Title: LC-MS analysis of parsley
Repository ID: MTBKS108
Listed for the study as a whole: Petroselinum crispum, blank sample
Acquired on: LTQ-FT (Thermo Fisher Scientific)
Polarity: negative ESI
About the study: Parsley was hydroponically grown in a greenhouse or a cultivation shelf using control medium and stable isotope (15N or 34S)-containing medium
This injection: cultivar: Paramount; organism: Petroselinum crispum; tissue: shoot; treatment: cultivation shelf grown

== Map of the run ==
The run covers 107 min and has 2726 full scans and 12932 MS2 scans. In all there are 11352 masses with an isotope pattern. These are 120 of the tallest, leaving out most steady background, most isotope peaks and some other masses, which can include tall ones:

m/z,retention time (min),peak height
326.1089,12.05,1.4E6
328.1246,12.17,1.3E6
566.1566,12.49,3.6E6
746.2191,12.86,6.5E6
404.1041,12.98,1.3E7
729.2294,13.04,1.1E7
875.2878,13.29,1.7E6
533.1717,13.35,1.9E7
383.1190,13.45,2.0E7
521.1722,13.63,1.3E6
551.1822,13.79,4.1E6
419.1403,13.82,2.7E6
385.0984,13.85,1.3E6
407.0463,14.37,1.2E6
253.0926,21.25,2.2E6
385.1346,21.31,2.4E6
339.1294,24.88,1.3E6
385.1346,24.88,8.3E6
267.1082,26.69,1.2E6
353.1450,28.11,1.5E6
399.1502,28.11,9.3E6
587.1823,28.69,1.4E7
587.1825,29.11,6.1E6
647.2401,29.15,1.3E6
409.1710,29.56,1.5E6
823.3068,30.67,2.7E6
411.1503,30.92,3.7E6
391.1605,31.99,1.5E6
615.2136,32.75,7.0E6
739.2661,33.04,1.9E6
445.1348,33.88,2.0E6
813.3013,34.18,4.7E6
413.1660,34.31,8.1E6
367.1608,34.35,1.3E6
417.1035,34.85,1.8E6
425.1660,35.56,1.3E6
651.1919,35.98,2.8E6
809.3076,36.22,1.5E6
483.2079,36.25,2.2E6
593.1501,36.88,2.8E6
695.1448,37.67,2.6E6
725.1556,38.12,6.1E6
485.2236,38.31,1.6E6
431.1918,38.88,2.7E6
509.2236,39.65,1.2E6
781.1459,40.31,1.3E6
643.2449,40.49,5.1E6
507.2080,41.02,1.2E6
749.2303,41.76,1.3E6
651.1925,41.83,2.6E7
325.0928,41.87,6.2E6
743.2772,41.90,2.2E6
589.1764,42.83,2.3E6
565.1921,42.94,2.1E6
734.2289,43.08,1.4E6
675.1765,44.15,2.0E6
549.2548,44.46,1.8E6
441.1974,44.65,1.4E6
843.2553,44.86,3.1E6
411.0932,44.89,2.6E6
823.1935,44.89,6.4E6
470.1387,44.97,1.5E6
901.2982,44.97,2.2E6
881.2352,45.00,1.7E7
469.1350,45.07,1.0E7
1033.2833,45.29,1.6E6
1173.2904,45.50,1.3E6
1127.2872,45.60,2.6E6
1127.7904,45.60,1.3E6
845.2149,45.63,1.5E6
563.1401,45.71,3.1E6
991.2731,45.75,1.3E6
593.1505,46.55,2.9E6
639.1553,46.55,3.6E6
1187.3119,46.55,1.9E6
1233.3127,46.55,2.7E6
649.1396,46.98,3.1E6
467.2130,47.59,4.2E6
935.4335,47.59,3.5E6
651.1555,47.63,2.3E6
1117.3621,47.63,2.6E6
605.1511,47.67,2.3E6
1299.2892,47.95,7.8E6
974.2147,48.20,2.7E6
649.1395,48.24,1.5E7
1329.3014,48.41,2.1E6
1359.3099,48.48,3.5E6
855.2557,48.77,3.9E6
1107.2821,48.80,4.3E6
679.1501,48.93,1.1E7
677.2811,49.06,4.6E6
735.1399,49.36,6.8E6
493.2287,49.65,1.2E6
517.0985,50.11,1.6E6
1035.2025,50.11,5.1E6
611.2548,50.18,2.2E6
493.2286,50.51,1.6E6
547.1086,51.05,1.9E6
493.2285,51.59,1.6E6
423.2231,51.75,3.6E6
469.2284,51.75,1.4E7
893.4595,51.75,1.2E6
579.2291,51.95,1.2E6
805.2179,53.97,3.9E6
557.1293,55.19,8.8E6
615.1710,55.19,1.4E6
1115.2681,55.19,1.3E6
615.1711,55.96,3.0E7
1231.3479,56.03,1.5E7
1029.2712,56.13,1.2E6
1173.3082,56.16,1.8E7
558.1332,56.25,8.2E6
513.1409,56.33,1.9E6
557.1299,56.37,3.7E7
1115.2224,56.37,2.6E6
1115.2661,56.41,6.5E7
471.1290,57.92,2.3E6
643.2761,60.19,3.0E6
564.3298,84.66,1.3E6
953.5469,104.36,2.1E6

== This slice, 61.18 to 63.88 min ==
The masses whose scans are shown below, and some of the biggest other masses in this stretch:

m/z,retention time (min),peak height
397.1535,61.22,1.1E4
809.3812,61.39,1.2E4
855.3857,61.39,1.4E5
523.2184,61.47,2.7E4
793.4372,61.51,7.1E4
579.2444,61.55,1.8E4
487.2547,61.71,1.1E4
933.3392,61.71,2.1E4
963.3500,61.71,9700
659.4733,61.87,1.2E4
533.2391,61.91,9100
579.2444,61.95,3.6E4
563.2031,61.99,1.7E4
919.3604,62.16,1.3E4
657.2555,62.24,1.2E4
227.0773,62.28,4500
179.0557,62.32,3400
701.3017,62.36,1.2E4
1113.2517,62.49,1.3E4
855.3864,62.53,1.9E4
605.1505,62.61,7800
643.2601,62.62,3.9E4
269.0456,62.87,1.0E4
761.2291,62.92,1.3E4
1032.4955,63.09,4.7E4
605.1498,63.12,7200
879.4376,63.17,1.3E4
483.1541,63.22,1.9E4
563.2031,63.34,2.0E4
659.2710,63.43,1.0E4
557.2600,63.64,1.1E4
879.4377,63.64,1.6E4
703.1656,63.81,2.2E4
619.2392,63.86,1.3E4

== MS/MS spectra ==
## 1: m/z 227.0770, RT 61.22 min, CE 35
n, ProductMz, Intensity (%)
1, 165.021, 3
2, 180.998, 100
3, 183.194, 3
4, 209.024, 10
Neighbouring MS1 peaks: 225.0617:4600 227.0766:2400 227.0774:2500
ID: The ion is C7H15O8-. Another ion of the same compound would help confirm this. Some main peaks are unassigned, so the spectrum may be mixed.

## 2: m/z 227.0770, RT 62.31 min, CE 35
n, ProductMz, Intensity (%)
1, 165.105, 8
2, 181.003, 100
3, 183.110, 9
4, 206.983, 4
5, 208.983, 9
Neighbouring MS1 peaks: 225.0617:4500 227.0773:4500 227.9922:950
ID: The ion is C7H15O8-. Another ion of the same compound would help confirm this. Some main peaks are unassigned, so the spectrum may be mixed.

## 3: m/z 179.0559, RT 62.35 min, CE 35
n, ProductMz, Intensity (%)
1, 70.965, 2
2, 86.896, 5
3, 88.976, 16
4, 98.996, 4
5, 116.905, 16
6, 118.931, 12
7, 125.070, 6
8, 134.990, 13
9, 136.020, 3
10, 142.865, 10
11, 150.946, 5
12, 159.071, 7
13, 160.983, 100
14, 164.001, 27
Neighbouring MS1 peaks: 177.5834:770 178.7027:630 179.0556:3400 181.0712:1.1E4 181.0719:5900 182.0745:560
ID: Best ion formula, uncertain: C6H11O6-. Some main peaks are unassigned, so the spectrum may be mixed.

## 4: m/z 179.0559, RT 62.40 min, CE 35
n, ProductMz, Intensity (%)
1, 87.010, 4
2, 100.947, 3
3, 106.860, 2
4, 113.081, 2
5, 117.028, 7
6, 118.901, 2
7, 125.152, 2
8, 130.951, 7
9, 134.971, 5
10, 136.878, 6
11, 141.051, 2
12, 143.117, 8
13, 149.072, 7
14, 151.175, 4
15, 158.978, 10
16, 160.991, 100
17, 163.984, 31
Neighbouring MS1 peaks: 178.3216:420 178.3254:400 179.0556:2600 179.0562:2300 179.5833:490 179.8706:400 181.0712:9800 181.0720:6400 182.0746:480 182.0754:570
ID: Best ion formula, uncertain: C6H11O6-. A better scan would help confirm this. Some main peaks are unassigned, so the spectrum may be mixed. The spectrum may be mixed.

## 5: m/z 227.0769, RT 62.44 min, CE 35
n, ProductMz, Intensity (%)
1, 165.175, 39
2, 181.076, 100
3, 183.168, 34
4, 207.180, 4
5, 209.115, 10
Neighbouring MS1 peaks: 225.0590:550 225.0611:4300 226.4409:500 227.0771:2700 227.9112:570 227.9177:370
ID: Best ion formula, uncertain: C7H15O8-. Some main peaks are unassigned, so the spectrum may be mixed.

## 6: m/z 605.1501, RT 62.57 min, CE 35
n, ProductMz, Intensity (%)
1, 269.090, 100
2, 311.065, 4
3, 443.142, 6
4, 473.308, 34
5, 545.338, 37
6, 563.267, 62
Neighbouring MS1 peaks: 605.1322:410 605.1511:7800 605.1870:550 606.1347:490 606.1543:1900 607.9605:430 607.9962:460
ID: The ion is C28H29O15-. A better scan would help confirm this. Some main peaks are unassigned, so the spectrum may be mixed.

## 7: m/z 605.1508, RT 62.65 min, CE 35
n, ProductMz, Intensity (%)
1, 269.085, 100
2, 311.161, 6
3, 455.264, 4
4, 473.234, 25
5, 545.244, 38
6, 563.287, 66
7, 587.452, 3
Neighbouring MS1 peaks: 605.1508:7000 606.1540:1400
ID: The ion is C28H29O15-. A better scan would help confirm this. Some main peaks are unassigned, so the spectrum may be mixed.

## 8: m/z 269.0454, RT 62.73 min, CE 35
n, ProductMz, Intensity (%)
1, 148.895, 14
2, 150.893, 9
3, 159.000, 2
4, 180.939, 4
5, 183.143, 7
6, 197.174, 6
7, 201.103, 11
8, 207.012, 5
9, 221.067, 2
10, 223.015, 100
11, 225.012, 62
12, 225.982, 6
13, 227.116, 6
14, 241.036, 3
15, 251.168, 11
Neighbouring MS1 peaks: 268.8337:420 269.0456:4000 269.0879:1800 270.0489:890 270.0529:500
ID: The ion is C15H9O5-. A better scan would help confirm this. Some main peaks are unassigned, so the spectrum may be mixed.

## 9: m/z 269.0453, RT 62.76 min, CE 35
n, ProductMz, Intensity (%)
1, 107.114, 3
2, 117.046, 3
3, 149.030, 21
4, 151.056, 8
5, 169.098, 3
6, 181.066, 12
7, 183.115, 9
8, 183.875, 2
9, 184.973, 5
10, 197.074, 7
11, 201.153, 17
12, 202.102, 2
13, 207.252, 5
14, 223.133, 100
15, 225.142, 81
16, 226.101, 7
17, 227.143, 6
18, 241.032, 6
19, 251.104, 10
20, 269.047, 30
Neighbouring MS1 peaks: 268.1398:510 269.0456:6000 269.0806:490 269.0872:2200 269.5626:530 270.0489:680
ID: Best ion formula, uncertain: C15H9O5-. Some main peaks are unassigned, so the spectrum may be mixed.

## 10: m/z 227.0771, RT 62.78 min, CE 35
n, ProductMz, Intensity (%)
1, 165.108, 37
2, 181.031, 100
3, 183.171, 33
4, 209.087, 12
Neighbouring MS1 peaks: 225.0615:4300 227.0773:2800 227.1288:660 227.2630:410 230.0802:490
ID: Best ion formula, uncertain: C7H15O8-. Another ion of the same compound would help confirm this. Some main peaks are unassigned, so the spectrum may be mixed.

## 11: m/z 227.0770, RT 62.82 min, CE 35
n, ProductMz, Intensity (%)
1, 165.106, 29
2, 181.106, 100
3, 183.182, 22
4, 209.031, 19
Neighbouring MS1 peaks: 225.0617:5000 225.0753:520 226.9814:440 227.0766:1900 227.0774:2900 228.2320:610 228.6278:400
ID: Best ion formula, uncertain: C7H15O8-. Another ion of the same compound would help confirm this. Some main peaks are unassigned, so the spectrum may be mixed.

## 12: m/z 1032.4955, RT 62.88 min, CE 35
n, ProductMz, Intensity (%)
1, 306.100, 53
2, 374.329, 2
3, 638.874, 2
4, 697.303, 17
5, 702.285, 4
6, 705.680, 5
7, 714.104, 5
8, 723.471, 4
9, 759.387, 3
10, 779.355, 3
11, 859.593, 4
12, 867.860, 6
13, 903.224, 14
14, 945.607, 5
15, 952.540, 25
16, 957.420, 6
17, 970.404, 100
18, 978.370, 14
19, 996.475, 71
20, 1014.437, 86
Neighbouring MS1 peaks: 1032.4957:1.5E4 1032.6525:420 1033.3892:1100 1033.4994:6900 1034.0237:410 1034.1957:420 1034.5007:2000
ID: Precursor loses 2 H2O to 996.475, SO3 to 952.540.

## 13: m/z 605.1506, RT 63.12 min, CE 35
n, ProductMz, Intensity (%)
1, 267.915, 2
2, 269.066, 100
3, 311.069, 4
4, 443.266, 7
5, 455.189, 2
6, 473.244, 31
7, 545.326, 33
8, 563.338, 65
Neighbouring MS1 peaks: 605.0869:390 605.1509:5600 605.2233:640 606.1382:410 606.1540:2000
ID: The ion is C28H29O15-. Some main peaks are unassigned, so the spectrum may be mixed.

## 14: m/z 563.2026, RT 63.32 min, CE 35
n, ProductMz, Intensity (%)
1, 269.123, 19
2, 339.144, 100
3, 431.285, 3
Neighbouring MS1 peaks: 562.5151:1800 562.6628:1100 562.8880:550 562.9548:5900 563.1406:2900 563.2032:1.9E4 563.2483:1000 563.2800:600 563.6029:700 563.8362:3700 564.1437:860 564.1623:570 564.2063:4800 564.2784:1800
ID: Ranked ion formulas (unconfirmed): C30H31N2O9- 0.22.

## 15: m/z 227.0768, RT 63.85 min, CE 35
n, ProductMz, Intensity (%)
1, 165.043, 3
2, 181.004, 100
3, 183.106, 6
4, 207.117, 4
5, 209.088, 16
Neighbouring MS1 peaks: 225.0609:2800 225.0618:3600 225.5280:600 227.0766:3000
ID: Best ion formula, uncertain: C7H15O8-. Another ion of the same compound would help confirm this. Some main peaks are unassigned, so the spectrum may be mixed.

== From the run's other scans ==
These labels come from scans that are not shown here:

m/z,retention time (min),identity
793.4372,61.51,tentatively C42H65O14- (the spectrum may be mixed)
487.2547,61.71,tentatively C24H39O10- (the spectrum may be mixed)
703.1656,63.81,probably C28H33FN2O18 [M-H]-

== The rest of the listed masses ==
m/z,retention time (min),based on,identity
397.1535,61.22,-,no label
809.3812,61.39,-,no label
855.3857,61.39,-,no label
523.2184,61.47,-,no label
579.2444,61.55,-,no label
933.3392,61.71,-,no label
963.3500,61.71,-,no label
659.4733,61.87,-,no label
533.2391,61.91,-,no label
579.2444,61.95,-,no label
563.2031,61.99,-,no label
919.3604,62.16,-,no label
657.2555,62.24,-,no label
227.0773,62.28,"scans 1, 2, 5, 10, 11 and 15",probably C7H15O8- (the spectrum may be mixed)
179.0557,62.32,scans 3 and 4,tentatively C6H11O6- (the spectrum may be mixed)
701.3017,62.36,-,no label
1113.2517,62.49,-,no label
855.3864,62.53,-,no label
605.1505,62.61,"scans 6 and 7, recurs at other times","probably C28H29O15- (the spectrum may be mixed) (perhaps background, or a peak's tail)"
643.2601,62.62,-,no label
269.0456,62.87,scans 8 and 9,probably C15H9O5- (the spectrum may be mixed)
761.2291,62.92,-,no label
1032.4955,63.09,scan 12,no label
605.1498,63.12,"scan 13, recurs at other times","probably C28H29O15- (the spectrum may be mixed) (perhaps background, or a peak's tail)"
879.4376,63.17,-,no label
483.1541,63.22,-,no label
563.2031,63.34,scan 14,no label
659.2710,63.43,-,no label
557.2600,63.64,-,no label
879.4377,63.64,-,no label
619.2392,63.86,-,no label